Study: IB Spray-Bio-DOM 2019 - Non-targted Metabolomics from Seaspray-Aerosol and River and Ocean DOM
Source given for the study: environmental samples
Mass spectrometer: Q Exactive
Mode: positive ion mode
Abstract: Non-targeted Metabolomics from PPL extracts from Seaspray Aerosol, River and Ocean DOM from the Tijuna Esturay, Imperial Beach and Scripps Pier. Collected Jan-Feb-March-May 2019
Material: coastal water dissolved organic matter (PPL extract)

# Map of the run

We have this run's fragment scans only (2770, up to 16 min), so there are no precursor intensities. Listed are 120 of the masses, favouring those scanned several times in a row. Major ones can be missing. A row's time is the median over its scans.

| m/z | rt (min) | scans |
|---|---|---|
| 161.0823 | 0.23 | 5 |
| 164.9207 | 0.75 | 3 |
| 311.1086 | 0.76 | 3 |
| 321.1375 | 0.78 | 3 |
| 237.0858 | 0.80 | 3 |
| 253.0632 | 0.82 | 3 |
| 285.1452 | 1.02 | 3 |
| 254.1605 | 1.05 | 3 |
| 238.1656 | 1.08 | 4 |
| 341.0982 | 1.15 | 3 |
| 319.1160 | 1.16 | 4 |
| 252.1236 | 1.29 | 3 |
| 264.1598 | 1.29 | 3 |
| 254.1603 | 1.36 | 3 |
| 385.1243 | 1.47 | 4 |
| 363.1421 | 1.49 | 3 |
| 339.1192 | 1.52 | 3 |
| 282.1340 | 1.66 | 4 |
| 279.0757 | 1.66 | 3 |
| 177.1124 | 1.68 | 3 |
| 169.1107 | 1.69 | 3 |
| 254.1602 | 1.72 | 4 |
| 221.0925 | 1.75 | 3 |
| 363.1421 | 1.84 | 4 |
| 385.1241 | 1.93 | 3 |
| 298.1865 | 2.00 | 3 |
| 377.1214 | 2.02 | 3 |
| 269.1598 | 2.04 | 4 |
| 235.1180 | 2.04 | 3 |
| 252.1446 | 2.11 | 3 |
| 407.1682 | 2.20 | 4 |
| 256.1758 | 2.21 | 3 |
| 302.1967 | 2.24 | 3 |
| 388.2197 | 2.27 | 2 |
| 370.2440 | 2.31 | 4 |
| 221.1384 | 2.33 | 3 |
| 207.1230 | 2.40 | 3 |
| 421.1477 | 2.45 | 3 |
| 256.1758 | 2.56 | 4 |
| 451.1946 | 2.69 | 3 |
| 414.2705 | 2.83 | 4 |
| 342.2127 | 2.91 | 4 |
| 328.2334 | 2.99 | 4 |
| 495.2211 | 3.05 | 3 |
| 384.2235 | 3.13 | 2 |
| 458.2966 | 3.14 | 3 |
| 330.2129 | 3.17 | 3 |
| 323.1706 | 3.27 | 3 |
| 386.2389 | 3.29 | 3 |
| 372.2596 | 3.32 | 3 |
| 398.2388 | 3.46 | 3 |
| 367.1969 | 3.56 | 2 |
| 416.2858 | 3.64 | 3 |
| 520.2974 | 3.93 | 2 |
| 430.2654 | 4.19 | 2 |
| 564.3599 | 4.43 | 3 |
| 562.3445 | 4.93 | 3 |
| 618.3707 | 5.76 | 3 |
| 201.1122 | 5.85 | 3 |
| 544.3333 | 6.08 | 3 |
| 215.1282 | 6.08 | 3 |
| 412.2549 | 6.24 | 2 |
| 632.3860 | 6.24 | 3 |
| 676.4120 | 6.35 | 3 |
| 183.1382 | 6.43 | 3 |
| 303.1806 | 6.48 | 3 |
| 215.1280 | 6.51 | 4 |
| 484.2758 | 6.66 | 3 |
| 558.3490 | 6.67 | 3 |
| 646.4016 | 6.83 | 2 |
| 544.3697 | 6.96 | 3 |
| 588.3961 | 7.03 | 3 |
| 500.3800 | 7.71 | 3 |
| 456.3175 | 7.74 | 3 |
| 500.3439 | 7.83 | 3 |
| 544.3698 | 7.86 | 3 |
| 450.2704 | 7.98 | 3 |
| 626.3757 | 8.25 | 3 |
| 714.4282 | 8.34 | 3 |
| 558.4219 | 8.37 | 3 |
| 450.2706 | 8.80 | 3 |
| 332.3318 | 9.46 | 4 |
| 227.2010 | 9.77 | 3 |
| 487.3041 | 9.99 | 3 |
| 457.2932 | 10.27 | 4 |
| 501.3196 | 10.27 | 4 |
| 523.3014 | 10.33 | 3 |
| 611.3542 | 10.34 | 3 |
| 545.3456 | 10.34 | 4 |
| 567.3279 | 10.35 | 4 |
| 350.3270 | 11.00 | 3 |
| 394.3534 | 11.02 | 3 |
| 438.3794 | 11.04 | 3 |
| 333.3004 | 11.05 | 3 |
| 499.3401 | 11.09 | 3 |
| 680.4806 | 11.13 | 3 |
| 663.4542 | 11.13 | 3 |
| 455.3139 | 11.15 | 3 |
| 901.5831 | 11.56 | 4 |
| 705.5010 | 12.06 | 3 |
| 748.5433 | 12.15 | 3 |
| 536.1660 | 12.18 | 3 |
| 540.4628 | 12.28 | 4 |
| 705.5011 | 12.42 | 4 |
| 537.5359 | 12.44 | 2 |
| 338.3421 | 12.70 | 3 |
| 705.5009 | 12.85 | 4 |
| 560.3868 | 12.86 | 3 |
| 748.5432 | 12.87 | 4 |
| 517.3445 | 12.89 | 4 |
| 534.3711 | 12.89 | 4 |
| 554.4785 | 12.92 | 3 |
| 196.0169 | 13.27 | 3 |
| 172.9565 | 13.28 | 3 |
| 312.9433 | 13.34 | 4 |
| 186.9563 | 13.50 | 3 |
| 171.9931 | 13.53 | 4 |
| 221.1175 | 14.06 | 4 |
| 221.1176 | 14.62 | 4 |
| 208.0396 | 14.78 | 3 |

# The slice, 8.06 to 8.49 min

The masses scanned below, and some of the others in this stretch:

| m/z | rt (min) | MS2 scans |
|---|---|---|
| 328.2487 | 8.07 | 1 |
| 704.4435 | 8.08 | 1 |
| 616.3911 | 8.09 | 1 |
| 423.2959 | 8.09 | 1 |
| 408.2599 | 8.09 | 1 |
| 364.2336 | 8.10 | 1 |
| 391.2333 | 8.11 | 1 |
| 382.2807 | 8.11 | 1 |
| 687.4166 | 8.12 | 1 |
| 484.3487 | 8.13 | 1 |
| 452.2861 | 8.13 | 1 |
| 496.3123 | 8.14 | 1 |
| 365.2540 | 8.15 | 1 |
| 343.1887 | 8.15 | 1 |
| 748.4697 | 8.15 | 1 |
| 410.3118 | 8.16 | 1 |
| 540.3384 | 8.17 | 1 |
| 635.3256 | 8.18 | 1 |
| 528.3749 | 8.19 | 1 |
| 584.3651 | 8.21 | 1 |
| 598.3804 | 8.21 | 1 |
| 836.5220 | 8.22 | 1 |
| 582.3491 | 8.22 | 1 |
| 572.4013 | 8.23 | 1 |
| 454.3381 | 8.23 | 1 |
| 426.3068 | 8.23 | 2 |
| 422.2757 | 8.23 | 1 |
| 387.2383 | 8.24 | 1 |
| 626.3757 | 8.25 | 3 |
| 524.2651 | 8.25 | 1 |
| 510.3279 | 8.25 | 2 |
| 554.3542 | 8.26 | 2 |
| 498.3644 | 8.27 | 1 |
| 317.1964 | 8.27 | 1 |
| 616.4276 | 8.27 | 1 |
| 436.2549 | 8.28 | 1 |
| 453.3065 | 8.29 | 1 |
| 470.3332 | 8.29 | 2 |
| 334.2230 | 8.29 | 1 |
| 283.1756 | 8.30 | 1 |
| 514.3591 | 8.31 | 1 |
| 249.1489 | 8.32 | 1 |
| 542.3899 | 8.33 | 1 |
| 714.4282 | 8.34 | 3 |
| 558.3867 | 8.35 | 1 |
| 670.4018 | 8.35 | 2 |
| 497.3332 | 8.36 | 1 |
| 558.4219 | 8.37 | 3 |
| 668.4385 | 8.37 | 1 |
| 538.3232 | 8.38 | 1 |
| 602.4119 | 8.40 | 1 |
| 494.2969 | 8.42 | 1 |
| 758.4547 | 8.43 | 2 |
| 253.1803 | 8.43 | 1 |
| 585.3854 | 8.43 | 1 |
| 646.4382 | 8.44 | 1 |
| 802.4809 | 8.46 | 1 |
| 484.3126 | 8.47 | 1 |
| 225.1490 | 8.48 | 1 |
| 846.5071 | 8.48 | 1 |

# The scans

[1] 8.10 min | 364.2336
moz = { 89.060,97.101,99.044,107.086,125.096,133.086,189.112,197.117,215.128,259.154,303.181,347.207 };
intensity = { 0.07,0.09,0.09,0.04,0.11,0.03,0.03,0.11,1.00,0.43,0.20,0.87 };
Losses from the precursor: NH3 to 347.207. Tentatively 1,4,7,10,13-pentaoxacyclodocosane-14,22-dione, O=C1CCCCCCCC(=O)OCCOCCOCCOCCO1 or a related isomer (C17H30O7, [M+NH4]+). (p = 0.51).
Possible structures for C17H30O7 [M+NH4]+ (probability): 1,4,7,10,13-pentaoxacyclodocosane-14,22-dione, O=C1CCCCCCCC(=O)OCCOCCOCCOCCO1, p=0.18; other, p=0.82

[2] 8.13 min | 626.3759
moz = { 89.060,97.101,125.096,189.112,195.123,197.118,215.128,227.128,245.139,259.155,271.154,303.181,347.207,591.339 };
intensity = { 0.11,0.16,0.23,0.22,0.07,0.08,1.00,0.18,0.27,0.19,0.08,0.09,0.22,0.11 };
Losses from the precursor: H2O + NH3 to 591.339. Ranked ion formulas (unconfirmed): C29H56NO13+ 0.79. If right, neutral C29H52O13, [M+NH4]+. If C29H56NO13+: assigned product ions: 245.139 C12H21O5+, 215.128 C11H19O4+. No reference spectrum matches.

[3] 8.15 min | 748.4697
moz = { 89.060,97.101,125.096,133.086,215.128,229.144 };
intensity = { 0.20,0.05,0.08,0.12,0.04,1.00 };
Likely formula C34H66O16 ([M+NH4]+, ion C34H70NO16+). (p = 0.97).
Possible structures for C34H66O16 [M+NH4]+ (probability): COC(=O)CCCCCCCC(=O)OCCOCCOCCOCCOCCOCCOCCOCCOCCOCCOCCOCCO (in silico), p=0.09; O=C(O)CCCCCCCCC(=O)OCCOCCOCCOCCOCCOCCOCCOCCOCCOCCOCCOCCO (in silico), p=0.03; other, p=0.88

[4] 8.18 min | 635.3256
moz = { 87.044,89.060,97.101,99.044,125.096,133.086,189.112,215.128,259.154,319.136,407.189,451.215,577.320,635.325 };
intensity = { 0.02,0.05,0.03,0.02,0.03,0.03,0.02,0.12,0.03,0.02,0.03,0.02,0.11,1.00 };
By mass alone: 125.096 C8H13O+, 99.044 C5H7O2+, 97.101 C7H13+, 89.060 C4H9O2+, 87.044 C4H7O2+. No confident formula. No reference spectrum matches.

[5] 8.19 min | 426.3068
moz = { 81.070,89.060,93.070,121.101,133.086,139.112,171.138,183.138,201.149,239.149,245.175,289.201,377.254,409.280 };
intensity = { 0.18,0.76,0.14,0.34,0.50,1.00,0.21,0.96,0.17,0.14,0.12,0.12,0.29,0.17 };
Likely formula C20H40O8 ([M+NH4]+, ion C20H44NO8+). (p = 1.00).
Possible structures for C20H40O8 [M+NH4]+ (probability): COC(=O)CCCCCCCCOCCOCCOCCOCCOCCO (in silico), p=0.13; other, p=0.87

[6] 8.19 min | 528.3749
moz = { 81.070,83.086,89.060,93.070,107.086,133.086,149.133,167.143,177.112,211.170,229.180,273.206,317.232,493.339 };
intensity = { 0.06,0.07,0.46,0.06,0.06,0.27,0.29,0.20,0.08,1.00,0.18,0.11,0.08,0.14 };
Likely formula C25H50O10 ([M+NH4]+, ion C25H54NO10+). (p = 1.00)

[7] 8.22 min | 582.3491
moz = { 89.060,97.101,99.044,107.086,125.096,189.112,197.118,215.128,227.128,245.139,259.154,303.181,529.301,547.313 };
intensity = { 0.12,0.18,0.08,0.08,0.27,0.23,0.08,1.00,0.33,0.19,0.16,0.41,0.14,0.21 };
Losses from the precursor: H2O + NH3 to 547.313. Best ion formula, uncertain: C27H52NO12+. (p = 0.76)

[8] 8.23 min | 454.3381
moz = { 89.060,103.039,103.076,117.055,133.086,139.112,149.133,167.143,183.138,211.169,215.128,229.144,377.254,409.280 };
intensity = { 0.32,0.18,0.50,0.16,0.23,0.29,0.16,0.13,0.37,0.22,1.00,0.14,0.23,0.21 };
Losses from the precursor: C2H7N to 409.280. Likely formula C22H44O8 ([M+NH4]+, ion C22H48NO8+). (p = 0.73)

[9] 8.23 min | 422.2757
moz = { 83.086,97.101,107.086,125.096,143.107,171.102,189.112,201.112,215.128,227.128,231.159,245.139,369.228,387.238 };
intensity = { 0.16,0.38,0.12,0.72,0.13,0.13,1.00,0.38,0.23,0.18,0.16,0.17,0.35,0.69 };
Losses from the precursor: H2O + NH3 to 387.238. Assigned product ions: 189.112 C9H17O4+, 125.096 C8H13O+. Best ion formula, uncertain: C20H40NO8+.

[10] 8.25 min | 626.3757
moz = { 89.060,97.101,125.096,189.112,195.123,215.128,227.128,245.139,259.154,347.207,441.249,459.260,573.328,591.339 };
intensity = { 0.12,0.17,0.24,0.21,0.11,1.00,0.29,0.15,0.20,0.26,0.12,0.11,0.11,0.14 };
Losses from the precursor: H2O + NH3 to 591.339. Likely formula C29H52O13 ([M+NH4]+, ion C29H56NO13+). (p = 0.85). Class: Carboxylic acids and derivatives. A better scan would help confirm this.
Possible structures for C29H52O13 [M+NH4]+ (probability): O=C(O)CCCCCCCC(=O)OCCOCCOCCOCCOCCOCCOC(=O)CCCCCCC(=O)O (in silico), p=0.17; other, p=0.83

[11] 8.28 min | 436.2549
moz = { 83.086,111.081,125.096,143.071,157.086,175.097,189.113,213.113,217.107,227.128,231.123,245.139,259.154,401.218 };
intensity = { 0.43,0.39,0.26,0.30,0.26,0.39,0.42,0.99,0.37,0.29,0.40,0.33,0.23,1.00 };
Losses from the precursor: H2O + NH3 to 401.218. Best ion formula, uncertain: C20H38NO9+.

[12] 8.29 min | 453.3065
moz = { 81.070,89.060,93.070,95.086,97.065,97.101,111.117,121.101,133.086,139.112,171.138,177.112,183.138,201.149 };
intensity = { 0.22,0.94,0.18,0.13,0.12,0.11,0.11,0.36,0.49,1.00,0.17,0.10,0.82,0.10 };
Likely formula C22H44O9 ([M+H]+, ion C22H45O9+). (p = 0.97)

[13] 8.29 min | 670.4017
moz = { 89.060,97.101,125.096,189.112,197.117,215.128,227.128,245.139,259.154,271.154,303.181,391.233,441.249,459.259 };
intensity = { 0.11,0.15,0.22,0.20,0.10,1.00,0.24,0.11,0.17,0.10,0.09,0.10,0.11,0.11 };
Fragments: 259.154 C13H23O5+, 227.128 C12H19O4+, 215.128 C11H19O4+, 189.112 C9H17O4+, 125.096 C8H13O+, 97.101 C7H13+. Likely formula C31H56O14 ([M+NH4]+, ion C31H60NO14+). (p = 0.92)

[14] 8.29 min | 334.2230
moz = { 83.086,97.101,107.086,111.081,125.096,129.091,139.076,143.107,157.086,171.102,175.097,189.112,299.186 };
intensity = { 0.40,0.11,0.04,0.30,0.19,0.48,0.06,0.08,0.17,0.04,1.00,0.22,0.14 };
Likely formula C16H28O6 ([M+NH4]+, ion C16H32NO6+). (p = 0.98)

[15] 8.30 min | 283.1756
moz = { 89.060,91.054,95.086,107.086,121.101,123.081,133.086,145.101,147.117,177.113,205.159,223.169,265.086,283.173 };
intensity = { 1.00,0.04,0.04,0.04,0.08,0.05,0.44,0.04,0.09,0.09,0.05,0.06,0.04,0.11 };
Tentative: Hexaethylene glycol (C12H26O7, [M+H]+), OCCOCCOCCOCCOCCOCCO, or a close isomer. Belongs to Organic oxygen compounds > Organooxygen compounds.

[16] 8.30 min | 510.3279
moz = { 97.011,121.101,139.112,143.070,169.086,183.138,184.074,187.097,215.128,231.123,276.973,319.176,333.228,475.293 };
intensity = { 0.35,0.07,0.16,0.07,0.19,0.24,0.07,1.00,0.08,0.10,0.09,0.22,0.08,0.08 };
Assigned product ions: 319.176 C15H27O7+, 187.097 C9H15O4+, 183.138 C11H19O2+, 169.086 C9H13O3+. Best ion formula, uncertain: C24H48NO10+. (p = 0.57)

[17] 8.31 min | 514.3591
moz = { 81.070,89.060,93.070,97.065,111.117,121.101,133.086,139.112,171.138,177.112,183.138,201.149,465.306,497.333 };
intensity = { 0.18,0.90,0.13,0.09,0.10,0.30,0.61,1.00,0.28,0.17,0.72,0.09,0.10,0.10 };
Peaks explained: 183.138 C11H19O2+, 139.112 C9H15O+, 121.101 C9H13+, 89.060 C4H9O2+. Likely formula C24H48O10 ([M+NH4]+, ion C24H52NO10+). (p = 1.00). Class: Fatty Acyls.
Possible structures for C24H48O10 [M+NH4]+ (probability): COC(=O)CCCCCCCCOCCOCCOCCOCCOCCOCCOCCO (in silico), p=0.10; other, p=0.90

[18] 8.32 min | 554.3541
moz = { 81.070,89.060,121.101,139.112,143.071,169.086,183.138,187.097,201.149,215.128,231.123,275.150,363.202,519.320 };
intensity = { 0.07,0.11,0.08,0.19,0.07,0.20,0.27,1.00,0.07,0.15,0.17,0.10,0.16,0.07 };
Assigned product ions: 187.097 C9H15O4+, 183.138 C11H19O2+, 169.086 C9H13O3+, 139.112 C9H15O+. Likely formula C26H48O11 ([M+NH4]+, ion C26H52NO11+). (p = 0.99)

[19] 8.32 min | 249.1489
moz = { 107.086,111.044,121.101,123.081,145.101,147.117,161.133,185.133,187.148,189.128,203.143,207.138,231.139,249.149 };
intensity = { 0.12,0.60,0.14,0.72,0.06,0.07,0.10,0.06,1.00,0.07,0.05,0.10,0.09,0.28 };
Composition C15H21O3+; not identified further. (p = 1.00)

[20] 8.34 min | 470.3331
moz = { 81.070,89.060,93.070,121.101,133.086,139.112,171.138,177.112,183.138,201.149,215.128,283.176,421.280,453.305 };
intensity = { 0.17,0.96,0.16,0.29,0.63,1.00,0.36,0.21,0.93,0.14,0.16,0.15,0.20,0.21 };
Comes out with scan 12, and together they fit one molecule, C22H44O9, as [M+H]+ there and [M+NH4]+ here. That would make the ion C22H48NO9+.

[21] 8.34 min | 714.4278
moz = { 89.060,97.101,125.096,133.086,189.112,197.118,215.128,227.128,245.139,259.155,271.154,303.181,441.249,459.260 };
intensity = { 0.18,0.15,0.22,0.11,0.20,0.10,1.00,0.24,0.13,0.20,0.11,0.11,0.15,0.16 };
Likely formula C33H60O15 ([M+NH4]+, ion C33H64NO15+). (p = 0.98)

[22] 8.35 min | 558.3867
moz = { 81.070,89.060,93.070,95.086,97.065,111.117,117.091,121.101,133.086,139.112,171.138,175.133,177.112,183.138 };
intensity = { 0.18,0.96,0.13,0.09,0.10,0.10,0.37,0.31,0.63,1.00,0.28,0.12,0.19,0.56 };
Likely formula C26H52O11 ([M+NH4]+, ion C26H56NO11+). (p = 0.94)

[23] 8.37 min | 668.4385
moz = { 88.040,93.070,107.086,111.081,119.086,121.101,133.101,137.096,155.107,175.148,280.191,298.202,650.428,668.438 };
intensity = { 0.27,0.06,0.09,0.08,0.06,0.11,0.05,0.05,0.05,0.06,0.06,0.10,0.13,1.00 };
Peaks explained: 650.428 C36H60NO9+, 298.202 C16H28NO4+, 121.101 C9H13+, 88.040 C3H6NO2+. Composition C36H62NO10+; not identified further. (p = 0.99)

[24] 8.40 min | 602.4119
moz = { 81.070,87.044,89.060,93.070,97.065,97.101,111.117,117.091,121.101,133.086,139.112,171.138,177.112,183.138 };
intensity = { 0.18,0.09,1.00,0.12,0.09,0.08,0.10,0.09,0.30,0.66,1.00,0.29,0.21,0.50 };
Likely formula C28H56O12 ([M+NH4]+, ion C28H60NO12+). (p = 0.99) Class: Fatty Acyls.

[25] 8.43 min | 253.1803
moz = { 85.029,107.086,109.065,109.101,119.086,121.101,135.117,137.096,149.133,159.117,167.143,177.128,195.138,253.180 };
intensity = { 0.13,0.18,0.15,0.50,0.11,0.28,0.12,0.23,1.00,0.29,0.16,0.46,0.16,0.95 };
Likely formula C15H24O3 ([M+H]+, ion C15H25O3+). (p = 0.89)

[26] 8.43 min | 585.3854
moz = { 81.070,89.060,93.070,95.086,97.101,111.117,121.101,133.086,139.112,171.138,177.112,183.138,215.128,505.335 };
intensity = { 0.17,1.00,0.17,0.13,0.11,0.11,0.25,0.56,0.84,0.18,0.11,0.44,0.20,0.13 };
Appears at about the same time as scan 24, and together they fit one molecule, C28H56O12, as [M+NH4]+ there and [M+H]+ here. The ion is then C28H57O12+.

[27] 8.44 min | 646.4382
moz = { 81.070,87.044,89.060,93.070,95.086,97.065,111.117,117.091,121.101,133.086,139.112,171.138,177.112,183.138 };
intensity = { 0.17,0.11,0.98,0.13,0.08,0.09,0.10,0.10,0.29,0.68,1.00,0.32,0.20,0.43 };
Assigned ions: 139.112 C9H15O+, 89.060 C4H9O2+. Likely formula C30H60O13 ([M+NH4]+, ion C30H64NO13+). (p = 1.00) Class: Fatty Acyls.

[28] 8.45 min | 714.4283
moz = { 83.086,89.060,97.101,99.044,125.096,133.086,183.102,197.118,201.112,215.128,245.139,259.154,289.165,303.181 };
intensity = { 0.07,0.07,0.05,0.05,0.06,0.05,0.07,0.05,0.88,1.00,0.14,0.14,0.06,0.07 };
Fragment formulas: 259.154 C13H23O5+, 215.128 C11H19O4+, 201.112 C10H17O4+. Likely formula C33H60O15 ([M+NH4]+, ion C33H64NO15+). (p = 0.80). Class: Carboxylic acids and derivatives.
Possible structures for C33H60O15 [M+NH4]+ (probability): O=C(O)CCCCCCCC(=O)OCCOCCOCCOCCOCCOCCOCCOCCOC(=O)CCCCCCC(=O)O (in silico), p=0.17; other, p=0.83

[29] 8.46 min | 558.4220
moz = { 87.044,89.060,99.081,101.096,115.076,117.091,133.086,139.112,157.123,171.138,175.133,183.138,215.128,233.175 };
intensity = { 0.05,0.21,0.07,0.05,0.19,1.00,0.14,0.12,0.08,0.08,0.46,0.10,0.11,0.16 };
Tentatively PPG (9), CC(O)COC(C)COC(C)COC(C)COC(C)COC(C)COC(C)COC(C)COC(C)CO or a related isomer (C27H56O10, [M+NH4]+). (p = 0.59).
Possible structures for C27H56O10 [M+NH4]+ (probability): PPG (9), CC(O)COC(C)COC(C)COC(C)COC(C)COC(C)COC(C)COC(C)COC(C)CO, p=0.17; other, p=0.83

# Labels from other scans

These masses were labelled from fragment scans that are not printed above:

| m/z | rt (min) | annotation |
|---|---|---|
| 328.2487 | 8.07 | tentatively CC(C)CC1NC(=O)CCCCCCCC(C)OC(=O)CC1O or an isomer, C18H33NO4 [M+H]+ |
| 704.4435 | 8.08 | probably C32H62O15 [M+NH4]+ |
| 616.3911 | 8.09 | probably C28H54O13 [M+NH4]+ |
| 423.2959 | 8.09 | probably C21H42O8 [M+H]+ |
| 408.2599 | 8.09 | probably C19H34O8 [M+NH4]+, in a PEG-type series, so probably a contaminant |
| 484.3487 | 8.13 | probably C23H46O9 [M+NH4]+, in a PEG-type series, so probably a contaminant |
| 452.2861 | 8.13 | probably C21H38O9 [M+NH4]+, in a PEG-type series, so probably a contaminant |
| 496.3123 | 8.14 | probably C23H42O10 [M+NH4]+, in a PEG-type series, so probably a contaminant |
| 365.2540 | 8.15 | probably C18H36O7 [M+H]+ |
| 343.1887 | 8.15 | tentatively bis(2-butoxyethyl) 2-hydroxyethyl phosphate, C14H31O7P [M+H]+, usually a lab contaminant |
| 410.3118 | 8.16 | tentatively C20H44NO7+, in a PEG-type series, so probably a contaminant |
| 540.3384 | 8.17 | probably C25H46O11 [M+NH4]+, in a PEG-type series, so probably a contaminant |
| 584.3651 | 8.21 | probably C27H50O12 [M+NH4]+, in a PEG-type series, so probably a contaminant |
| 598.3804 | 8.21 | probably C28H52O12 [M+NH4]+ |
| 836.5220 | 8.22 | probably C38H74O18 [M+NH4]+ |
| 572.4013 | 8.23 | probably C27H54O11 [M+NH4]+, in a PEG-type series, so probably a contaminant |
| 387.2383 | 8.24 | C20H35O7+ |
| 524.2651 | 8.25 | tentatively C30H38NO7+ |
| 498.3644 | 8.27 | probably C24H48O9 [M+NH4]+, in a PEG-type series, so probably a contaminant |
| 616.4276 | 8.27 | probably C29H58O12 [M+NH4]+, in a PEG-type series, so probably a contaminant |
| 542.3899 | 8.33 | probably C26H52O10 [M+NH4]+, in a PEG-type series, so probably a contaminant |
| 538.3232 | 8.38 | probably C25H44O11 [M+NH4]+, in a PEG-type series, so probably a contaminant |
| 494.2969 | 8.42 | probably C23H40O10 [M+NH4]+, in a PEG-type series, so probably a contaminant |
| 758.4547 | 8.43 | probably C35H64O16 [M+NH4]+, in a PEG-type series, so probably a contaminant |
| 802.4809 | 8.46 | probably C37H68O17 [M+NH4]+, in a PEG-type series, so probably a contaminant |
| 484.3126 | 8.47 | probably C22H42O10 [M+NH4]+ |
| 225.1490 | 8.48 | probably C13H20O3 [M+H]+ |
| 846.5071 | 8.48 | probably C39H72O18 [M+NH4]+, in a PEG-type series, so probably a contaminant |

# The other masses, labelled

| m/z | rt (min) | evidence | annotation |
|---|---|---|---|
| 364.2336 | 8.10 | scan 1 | tentatively 1,4,7,10,13-pentaoxacyclodocosane-14,22-dione or an isomer, C17H30O7 [M+NH4]+, usually a lab contaminant |
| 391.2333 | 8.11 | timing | probably [M+H]+ of the molecule that gives 408.2599 (C19H34O8), in a PEG-type series, so probably a contaminant |
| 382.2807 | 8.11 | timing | probably [M+NH4]+ of the molecule that gives 365.2540 (C18H36O7) |
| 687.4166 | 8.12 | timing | probably [M+H]+ of the molecule that gives 704.4435 (C32H62O15) |
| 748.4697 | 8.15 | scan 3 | probably C34H66O16 [M+NH4]+ |
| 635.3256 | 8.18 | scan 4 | unknown |
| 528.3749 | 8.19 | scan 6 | probably C25H50O10 [M+NH4]+, in a PEG-type series, so probably a contaminant |
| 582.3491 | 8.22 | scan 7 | tentatively C27H52NO12+, in a PEG-type series, so probably a contaminant |
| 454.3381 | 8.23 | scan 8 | probably C22H44O8 [M+NH4]+, in a PEG-type series, so probably a contaminant |
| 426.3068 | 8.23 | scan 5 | probably C20H40O8 [M+NH4]+, in a PEG-type series, so probably a contaminant |
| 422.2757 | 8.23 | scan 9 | tentatively C20H40NO8+ |
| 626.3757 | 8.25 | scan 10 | probably C29H52O13 [M+NH4]+, in a PEG-type series, so probably a contaminant |
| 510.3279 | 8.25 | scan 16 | tentatively C24H48NO10+ |
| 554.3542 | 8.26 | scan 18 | probably C26H48O11 [M+NH4]+ |
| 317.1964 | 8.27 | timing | probably [M+H]+ of the molecule that gives 334.2230 (C16H28O6) |
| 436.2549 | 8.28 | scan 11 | tentatively C20H38NO9+ |
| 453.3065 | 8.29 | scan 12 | probably C22H44O9 [M+H]+ |
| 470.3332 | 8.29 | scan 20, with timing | probably [M+NH4]+ of the molecule that gives 453.3065 (C22H44O9) |
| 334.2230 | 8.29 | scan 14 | probably C16H28O6 [M+NH4]+ |
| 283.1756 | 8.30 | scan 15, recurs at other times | tentatively Hexaethylene glycol or an isomer, C12H26O7 [M+H]+, usually a lab contaminant (perhaps background, or a peak's tail) |
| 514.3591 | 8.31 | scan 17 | probably C24H48O10 [M+NH4]+, in a PEG-type series, so probably a contaminant |
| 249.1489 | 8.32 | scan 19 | C15H21O3+ |
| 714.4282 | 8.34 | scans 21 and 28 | probably C33H60O15 [M+NH4]+, in a PEG-type series, so probably a contaminant |
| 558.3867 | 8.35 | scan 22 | probably C26H52O11 [M+NH4]+, in a PEG-type series, so probably a contaminant |
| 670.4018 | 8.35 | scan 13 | probably C31H56O14 [M+NH4]+, in a PEG-type series, so probably a contaminant |
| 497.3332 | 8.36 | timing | probably [M+H]+ of the molecule that gives 514.3591 (C24H48O10), in a PEG-type series, so probably a contaminant |
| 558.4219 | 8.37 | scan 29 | tentatively PPG (9) or an isomer, C27H56O10 [M+NH4]+, usually a lab contaminant |
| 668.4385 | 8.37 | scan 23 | C36H62NO10+ |
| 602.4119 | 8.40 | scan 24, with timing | probably [M+NH4]+ of the molecule that gives 585.3854 (C28H56O12) |
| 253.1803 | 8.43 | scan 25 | probably C15H24O3 [M+H]+ |
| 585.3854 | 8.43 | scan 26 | probably C28H56O12 [M+H]+ |
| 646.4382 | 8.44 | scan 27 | probably C30H60O13 [M+NH4]+, in a PEG-type series, so probably a contaminant |

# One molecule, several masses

- At 8.08 min, 2 masses probably come from one molecule, C32H62O15: 704.4435 [M+NH4]+ and 687.4166 [M+H]+.
- At 8.09 min, 2 masses probably come from one molecule, C19H34O8, in a PEG-type series, so probably a contaminant: 408.2599 [M+NH4]+ and 391.2333 [M+H]+.
- At 8.15 min, 2 masses probably come from one molecule, C18H36O7: 365.2540 [M+H]+ and 382.2807 [M+NH4]+.
- At 8.29 min, 2 masses probably come from one molecule, C22H44O9: 453.3065 [M+H]+ and 470.3332 [M+NH4]+.
- At 8.29 min, 2 masses probably come from one molecule, C16H28O6: 334.2230 [M+NH4]+ and 317.1964 [M+H]+.
- At 8.31 min, 2 masses probably come from one molecule, C24H48O10, in a PEG-type series, so probably a contaminant: 514.3591 [M+NH4]+ and 497.3332 [M+H]+.
- At 8.43 min, 2 masses probably come from one molecule, C28H56O12: 585.3854 [M+H]+ and 602.4119 [M+NH4]+.